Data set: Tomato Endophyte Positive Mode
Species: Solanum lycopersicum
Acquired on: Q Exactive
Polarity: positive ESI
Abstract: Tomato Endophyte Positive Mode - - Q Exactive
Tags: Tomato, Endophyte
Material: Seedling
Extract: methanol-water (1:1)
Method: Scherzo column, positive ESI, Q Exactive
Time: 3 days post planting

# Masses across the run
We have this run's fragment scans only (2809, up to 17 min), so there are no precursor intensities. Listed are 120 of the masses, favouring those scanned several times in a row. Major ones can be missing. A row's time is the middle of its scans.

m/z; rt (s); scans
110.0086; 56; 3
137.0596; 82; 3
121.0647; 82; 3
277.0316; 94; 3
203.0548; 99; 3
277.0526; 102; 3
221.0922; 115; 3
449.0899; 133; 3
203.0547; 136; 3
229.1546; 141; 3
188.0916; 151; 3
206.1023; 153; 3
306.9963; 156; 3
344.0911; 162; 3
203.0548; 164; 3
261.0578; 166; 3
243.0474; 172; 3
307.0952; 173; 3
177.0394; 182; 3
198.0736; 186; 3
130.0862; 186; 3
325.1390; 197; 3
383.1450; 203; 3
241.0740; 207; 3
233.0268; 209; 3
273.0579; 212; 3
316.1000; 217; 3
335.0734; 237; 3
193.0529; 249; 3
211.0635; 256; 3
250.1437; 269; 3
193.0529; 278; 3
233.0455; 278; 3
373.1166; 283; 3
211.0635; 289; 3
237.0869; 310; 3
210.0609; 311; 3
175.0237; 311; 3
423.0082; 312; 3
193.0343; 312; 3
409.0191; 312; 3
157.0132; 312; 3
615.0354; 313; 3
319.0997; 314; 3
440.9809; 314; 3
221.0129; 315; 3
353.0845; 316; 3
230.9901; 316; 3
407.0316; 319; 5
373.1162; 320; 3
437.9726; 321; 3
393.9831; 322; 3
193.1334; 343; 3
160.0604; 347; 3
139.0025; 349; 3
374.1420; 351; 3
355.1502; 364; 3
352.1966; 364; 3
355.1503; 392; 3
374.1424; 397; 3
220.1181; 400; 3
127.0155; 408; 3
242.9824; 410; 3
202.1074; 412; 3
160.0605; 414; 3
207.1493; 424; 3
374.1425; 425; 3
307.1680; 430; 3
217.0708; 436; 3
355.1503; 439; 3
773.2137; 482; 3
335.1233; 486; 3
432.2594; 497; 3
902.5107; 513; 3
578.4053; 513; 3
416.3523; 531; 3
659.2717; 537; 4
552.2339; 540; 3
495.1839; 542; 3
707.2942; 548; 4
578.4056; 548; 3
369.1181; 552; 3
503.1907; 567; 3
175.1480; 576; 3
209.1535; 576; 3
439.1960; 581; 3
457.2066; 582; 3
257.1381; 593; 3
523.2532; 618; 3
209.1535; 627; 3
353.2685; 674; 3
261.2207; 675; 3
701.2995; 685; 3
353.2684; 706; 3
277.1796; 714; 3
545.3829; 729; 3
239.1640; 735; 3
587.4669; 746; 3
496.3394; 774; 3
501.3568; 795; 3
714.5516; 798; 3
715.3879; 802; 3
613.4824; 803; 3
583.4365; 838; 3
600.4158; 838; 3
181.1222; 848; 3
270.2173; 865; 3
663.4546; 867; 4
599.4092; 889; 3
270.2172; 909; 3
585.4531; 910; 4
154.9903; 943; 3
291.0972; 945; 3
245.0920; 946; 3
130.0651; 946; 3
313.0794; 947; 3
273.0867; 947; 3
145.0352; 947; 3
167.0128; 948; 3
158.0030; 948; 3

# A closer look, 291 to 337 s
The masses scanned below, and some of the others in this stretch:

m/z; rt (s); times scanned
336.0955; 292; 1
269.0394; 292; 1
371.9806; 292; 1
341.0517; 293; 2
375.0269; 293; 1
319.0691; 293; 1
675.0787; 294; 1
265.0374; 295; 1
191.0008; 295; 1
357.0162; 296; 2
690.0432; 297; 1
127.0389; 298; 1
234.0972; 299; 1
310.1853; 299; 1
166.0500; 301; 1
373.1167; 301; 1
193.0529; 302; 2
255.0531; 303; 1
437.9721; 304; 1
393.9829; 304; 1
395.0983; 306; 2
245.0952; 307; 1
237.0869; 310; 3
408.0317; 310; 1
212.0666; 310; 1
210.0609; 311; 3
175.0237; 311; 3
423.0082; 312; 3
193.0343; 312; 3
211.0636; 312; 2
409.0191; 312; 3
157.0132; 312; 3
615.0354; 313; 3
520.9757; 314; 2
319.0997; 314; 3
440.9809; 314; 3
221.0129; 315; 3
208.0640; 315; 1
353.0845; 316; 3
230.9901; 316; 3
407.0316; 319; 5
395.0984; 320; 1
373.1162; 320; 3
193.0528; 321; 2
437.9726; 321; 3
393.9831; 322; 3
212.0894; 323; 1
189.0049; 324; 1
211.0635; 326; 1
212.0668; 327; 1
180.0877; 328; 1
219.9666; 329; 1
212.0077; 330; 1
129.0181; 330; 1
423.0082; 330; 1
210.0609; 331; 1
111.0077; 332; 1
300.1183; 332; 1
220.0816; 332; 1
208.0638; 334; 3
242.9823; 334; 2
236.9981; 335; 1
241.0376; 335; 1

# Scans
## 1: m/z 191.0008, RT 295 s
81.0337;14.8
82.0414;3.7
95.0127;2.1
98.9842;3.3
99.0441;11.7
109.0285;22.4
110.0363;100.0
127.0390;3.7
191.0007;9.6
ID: Ion formula C6H7O5S+; adduct and structure open. Possibly formed in the source.

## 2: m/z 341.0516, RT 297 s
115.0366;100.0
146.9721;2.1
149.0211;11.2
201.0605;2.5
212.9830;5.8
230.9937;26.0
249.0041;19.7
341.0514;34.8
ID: [M+Na]+ of C9H18O10S; probably O=S(=O)(O)CC1OC(OCC(O)CO)C(O)C(O)C1O or a near isomer.

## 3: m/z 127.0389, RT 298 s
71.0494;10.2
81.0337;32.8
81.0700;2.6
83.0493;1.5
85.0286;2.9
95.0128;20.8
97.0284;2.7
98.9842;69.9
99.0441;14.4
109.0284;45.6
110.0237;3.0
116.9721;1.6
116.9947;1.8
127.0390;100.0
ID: Ion formula C6H7O3+; adduct and structure open.

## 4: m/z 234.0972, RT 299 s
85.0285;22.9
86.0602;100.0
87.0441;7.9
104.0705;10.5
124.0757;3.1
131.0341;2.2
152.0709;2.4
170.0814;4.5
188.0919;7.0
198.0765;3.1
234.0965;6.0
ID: C9H16NO6+; most likely C9H15NO6 as [M+H]+. No structure assigned.
Candidates for C9H15NO6 [M+H]+, with the chance of each:
- O=C(O)CCCNC(=O)CCC(O)C(=O)O (in silico), p=0.14
- O=C(O)CCCNC(=O)C(O)CCC(=O)O (in silico), p=0.03
- something else, p=0.83

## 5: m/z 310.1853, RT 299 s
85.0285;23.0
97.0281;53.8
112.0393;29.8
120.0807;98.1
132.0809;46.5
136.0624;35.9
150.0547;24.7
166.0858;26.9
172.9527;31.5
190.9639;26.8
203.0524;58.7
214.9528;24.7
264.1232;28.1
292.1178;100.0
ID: Low-mass fragments fit 132.0809 C9H10N+, 120.0807 C8H10N+, 112.0393 C5H6NO2+, 97.0281 C5H5O2+, 85.0285 C4H5O2+.

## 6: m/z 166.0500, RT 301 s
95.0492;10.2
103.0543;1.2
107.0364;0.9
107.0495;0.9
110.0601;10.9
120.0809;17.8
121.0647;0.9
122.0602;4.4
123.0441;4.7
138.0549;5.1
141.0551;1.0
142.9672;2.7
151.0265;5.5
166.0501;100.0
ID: C8H8NO3+; most likely C8H7NO3 as [M+H]+. No structure assigned.
Candidates for C8H7NO3 [M+H]+, with the chance of each:
- Coixol, COc1ccc2nc(O)oc2c1, p=0.46
- 5-methoxy-3H-1,3-benzoxazol-2-one, COc1ccc2oc(=O)[nH]c2c1, p=0.11
- something else, p=0.43

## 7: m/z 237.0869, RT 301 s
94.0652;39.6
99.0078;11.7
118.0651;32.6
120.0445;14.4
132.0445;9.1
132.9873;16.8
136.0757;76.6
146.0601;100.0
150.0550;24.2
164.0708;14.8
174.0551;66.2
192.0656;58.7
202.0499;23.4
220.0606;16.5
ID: C11H12N2O4, seen as [M+H]+. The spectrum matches Formylkynurenine, NC(CC(=O)c1ccccc1NC=O)C(=O)O (MSI level 2).

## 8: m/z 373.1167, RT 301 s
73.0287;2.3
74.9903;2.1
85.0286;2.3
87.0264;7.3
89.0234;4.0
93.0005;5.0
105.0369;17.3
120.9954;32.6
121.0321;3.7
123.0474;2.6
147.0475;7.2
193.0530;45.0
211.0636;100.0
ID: C13H25O10S+; most likely C13H24O10S as [M+H]+. No structure assigned.

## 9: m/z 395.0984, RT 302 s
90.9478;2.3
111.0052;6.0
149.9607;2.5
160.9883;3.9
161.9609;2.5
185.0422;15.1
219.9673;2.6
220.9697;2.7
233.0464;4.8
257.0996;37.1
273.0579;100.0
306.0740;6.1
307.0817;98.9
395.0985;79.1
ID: C13H24NaO10S+; most likely C13H24O10S as [M+Na]+. No structure assigned.

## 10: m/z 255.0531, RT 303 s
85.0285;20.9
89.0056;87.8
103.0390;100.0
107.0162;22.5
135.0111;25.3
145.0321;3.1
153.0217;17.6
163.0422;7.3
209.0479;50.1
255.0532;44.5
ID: Formula candidates: C8H15O7S+, score 0.78. Losses from the precursor: CH2O2 to 209.0479. Low-mass fragments fit 103.0390 C4H7O3+, 85.0285 C4H5O2+.

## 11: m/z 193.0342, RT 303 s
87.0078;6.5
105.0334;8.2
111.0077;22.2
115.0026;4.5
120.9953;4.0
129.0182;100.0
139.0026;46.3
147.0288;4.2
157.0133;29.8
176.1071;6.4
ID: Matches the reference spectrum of Citric acid. Formula C6H8O7, ion [M+H]+, structure OC(=O)CC(O)(CC(=O)O)C(=O)O.

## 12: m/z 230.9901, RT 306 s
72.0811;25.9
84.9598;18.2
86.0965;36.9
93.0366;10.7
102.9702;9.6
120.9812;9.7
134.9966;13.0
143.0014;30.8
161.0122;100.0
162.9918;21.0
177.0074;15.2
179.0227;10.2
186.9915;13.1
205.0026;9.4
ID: Appears at about the same time as scan 11, and the two masses fit one molecule, C6H8O7, as [M+H]+ there and [M+K]+ here. From this scan alone: No confident match or formula.

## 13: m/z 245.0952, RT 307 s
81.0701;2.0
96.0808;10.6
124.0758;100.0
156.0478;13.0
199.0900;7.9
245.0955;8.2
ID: C10H17N2O3S+; most likely C10H16N2O3S as [M+H]+. No structure assigned. Class: Carboxylic acids and derivatives.
Candidates for C10H16N2O3S [M+H]+, with the chance of each:
- NC(CSC1CC(=O)N2CCCC12)C(=O)O (in silico), p=0.16
- CCC(C)(O)C(=CC#N)SCC(N)C(=O)O, p=0.03
- something else, p=0.81

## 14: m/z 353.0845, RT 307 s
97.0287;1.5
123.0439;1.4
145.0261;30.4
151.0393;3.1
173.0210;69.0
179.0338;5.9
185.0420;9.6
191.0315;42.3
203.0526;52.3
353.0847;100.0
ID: C14H18NaO9+; most likely C14H18O9 as [M+Na]+. No structure assigned.
Candidates for C14H18O9 [M+Na]+, with the chance of each:
- O=C(O)C(OC1OC(CO)C(O)C(O)C1O)c1ccc(O)cc1 (in silico), p=0.16
- something else, p=0.84

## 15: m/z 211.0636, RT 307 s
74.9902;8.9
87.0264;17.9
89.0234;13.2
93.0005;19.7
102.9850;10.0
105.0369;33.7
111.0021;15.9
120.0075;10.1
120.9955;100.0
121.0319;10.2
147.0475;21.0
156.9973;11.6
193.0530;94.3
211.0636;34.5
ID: C7H15O5S+; most likely C7H14O5S as [M+H]+. No structure assigned.

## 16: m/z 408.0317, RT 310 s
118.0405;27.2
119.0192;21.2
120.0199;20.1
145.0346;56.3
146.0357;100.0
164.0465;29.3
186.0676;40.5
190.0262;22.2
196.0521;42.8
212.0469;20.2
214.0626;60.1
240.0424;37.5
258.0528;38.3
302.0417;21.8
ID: Not annotated.

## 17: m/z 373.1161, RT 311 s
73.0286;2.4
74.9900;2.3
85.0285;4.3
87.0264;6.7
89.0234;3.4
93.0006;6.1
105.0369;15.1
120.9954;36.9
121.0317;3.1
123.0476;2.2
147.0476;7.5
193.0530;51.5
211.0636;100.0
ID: C13H25O10S+; most likely C13H24O10S as [M+H]+. No structure assigned.

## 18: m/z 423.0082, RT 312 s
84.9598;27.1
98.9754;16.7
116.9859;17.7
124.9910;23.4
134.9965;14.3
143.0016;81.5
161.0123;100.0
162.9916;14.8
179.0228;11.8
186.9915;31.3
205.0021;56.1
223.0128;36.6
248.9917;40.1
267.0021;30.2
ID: Reads as metal adduct ion.

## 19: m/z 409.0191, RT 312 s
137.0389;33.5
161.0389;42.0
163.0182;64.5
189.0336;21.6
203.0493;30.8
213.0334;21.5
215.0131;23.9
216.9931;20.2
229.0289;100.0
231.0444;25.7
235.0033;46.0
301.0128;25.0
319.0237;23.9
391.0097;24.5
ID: Reads as metal adduct ion.

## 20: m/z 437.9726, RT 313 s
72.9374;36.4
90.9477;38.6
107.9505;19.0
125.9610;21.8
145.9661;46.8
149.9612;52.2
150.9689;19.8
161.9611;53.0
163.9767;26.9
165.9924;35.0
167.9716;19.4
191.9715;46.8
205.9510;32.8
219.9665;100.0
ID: Reads as inorganic or metal-containing ion.

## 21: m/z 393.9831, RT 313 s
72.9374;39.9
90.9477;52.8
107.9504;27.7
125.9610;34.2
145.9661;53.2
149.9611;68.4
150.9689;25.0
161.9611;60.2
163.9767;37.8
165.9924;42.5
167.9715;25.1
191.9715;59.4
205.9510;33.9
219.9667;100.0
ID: Reads as inorganic or metal-containing ion.

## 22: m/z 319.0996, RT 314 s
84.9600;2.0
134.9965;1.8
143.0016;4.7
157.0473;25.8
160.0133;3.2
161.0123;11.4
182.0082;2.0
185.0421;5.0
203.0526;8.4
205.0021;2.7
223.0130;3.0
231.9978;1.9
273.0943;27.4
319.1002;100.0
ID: C11H20NaO9+; most likely C11H20O9 as [M+Na]+. No structure assigned.

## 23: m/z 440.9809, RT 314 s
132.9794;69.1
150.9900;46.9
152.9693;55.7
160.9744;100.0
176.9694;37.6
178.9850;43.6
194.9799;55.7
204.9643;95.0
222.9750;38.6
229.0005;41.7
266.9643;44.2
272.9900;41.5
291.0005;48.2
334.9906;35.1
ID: Reads as inorganic or metal-containing ion.

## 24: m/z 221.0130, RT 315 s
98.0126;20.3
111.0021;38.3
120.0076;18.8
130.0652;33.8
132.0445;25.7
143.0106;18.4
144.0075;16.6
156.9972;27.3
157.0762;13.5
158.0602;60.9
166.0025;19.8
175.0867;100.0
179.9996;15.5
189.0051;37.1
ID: Losses from the precursor: CH2O2 + H2O to 156.9972.

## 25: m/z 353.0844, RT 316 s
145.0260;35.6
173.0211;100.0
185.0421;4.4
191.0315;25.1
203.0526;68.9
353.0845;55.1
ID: C14H18NaO9+; most likely C14H18O9 as [M+Na]+. No structure assigned. Class: Organooxygen compounds.
Candidates for C14H18O9 [M+Na]+, with the chance of each:
- O=C(O)C(OC1OC(CO)C(O)C(O)C1O)c1ccc(O)cc1 (in silico), p=0.16
- something else, p=0.84

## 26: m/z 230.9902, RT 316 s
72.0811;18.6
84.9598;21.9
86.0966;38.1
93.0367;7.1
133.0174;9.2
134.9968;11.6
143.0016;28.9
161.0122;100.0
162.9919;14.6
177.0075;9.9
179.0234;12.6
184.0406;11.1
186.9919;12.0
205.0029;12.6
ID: This mass peaks at the same time as that of scan 11, and the two masses fit one molecule, C6H8O7, as [M+H]+ there and [M+K]+ here. Going by this scan only: Unknown.

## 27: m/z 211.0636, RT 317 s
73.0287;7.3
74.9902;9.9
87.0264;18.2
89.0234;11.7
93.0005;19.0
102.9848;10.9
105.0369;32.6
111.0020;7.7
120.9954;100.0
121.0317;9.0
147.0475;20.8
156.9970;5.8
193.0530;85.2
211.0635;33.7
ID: C7H15O5S+; most likely C7H14O5S as [M+H]+. No structure assigned.

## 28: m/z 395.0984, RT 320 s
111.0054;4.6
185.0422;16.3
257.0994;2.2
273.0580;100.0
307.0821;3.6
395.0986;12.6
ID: C13H24NaO10S+; most likely C13H24O10S as [M+Na]+. No structure assigned.

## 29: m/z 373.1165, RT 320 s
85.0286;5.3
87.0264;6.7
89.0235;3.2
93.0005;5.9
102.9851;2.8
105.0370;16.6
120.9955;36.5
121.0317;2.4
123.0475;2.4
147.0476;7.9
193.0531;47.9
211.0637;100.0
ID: C13H25O10S+; most likely C13H24O10S as [M+H]+. No structure assigned.

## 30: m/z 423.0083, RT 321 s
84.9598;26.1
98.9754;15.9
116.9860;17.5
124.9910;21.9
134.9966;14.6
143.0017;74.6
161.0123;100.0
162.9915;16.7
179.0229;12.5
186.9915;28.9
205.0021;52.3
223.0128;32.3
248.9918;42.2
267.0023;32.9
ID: Reads as metal adduct ion.

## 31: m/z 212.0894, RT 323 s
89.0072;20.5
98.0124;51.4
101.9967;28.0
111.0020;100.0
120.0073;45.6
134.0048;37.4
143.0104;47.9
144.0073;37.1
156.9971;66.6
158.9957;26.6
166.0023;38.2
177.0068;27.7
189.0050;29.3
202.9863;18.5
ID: Ion formula probably C8H15NNaO4+. A better scan would help confirm this. Some main peaks are unassigned, so the spectrum may be mixed.

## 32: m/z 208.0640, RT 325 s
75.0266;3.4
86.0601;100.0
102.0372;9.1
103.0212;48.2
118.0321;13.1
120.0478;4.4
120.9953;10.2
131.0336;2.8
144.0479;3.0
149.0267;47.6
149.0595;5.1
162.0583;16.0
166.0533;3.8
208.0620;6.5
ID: C7H14NO4S+; most likely C7H13NO4S as [M+H]+. No structure assigned. Class: Carboxylic acids and derivatives.
Candidates for C7H13NO4S [M+H]+, with the chance of each:
- CC(=O)NCCSCC(O)C(=O)O (in silico), p=0.17
- S-(2-Hydroxyethyl)-N-acetyl-cysteine, CC(=O)NC(CSCCO)C(=O)O, p=0.04
- something else, p=0.79

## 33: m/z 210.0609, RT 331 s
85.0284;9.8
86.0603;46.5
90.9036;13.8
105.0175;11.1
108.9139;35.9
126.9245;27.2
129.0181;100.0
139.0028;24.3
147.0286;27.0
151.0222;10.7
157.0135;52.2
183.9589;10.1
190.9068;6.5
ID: Ion formula C6H12NO7+; adduct and structure open.

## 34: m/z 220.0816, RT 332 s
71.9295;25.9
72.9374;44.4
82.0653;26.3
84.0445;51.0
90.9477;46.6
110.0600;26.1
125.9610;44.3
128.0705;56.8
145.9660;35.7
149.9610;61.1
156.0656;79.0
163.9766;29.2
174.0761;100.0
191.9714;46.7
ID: Ion formula probably C8H14NO6+. This spectrum alone may not be enough to confirm it. Some main peaks are unassigned, so the spectrum may be mixed.

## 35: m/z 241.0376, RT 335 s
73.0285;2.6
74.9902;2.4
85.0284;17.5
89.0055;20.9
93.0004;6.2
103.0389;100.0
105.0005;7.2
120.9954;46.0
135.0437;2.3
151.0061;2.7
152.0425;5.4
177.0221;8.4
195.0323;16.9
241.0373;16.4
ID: C7H13O7S+; most likely C7H12O7S as [M+H]+. No structure assigned.
Candidates for C7H12O7S [M+H]+, with the chance of each:
- O=C(O)C(O)CCS(=O)CC(O)C(=O)O (in silico), p=0.10
- something else, p=0.90

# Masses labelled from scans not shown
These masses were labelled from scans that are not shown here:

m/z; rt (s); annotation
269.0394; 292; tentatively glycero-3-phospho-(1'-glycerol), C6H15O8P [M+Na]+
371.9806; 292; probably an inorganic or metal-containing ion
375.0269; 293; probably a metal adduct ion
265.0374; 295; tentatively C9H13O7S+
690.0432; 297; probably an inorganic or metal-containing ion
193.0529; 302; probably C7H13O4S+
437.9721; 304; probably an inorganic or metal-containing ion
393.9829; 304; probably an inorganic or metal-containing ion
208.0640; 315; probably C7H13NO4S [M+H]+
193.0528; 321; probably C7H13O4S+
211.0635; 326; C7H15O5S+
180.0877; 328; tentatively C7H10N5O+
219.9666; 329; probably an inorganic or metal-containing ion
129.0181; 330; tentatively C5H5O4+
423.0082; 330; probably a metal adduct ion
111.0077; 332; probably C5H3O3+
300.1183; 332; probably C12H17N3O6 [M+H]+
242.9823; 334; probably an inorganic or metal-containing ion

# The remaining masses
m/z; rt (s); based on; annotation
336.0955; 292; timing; probably [M+NH4]+ of the molecule that gives 341.0517 (likely O=S(=O)(O)CC1OC(OCC(O)CO)C(O)C(O)C1O or an isomer)
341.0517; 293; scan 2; likely O=S(=O)(O)CC1OC(OCC(O)CO)C(O)C(O)C1O or an isomer, C9H18O10S [M+Na]+
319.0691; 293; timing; probably [M+H]+ of the molecule that gives 341.0517 (likely O=S(=O)(O)CC1OC(OCC(O)CO)C(O)C(O)C1O or an isomer)
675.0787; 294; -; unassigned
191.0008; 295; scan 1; C6H7O5S+
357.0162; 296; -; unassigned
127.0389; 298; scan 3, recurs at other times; C6H7O3+ (perhaps background, or a peak's tail)
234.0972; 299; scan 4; probably C9H15NO6 [M+H]+
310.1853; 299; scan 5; unassigned
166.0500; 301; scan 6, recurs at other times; probably C8H7NO3 [M+H]+ (perhaps background, or a peak's tail)
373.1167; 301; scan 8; probably C13H24O10S [M+H]+
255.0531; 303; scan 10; unassigned
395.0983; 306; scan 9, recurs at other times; probably C13H24O10S [M+Na]+ (perhaps background, or a peak's tail)
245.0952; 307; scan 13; probably C10H16N2O3S [M+H]+
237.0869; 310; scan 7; putatively Formylkynurenine, C11H12N2O4 [M+H]+
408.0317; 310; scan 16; unassigned
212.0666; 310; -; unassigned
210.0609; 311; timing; probably [M+NH4]+ of the molecule that gives 193.0343 (putatively Citric acid)
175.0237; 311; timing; probably [M+H-H2O]+ of the molecule that gives 193.0343 (putatively Citric acid)
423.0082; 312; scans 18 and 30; probably a metal adduct ion
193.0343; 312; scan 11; putatively Citric acid, C6H8O7 [M+H]+
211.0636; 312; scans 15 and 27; probably C7H14O5S [M+H]+
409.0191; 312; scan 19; probably a metal adduct ion
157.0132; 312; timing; probably [M+H-2H2O]+ of the molecule that gives 193.0343 (putatively Citric acid)
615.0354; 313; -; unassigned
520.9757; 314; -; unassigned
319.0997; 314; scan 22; probably C11H20O9 [M+Na]+
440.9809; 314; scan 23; probably an inorganic or metal-containing ion
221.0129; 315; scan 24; unassigned
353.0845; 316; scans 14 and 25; probably C14H18O9 [M+Na]+
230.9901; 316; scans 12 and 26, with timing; probably [M+K]+ of the molecule that gives 193.0343 (putatively Citric acid)
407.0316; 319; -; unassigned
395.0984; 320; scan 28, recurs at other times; probably C13H24O10S [M+Na]+ (perhaps background, or a peak's tail)
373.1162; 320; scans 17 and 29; probably C13H24O10S [M+H]+
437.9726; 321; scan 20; probably an inorganic or metal-containing ion
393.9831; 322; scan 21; probably an inorganic or metal-containing ion
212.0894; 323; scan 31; tentatively C8H15NNaO4+ (the spectrum may be mixed)
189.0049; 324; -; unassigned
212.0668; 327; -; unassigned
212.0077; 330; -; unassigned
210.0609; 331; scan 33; C6H12NO7+
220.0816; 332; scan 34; tentatively C8H14NO6+ (the spectrum may be mixed)
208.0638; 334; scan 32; probably C7H13NO4S [M+H]+
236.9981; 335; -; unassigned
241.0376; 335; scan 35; probably C7H12O7S [M+H]+

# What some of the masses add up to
- At 293 s, 3 masses probably come from one molecule, likely O=S(=O)(O)CC1OC(OCC(O)CO)C(O)C(O)C1O or an isomer (C9H18O10S): 341.0517 [M+Na]+, 319.0691 [M+H]+ and 336.0955 [M+NH4]+.
- At 312 s, 5 masses probably come from one molecule, putatively Citric acid (C6H8O7): 193.0343 [M+H]+, 210.0609 [M+NH4]+, 230.9901 [M+K]+, 175.0237 [M+H-H2O]+ and 157.0132 [M+H-2H2O]+.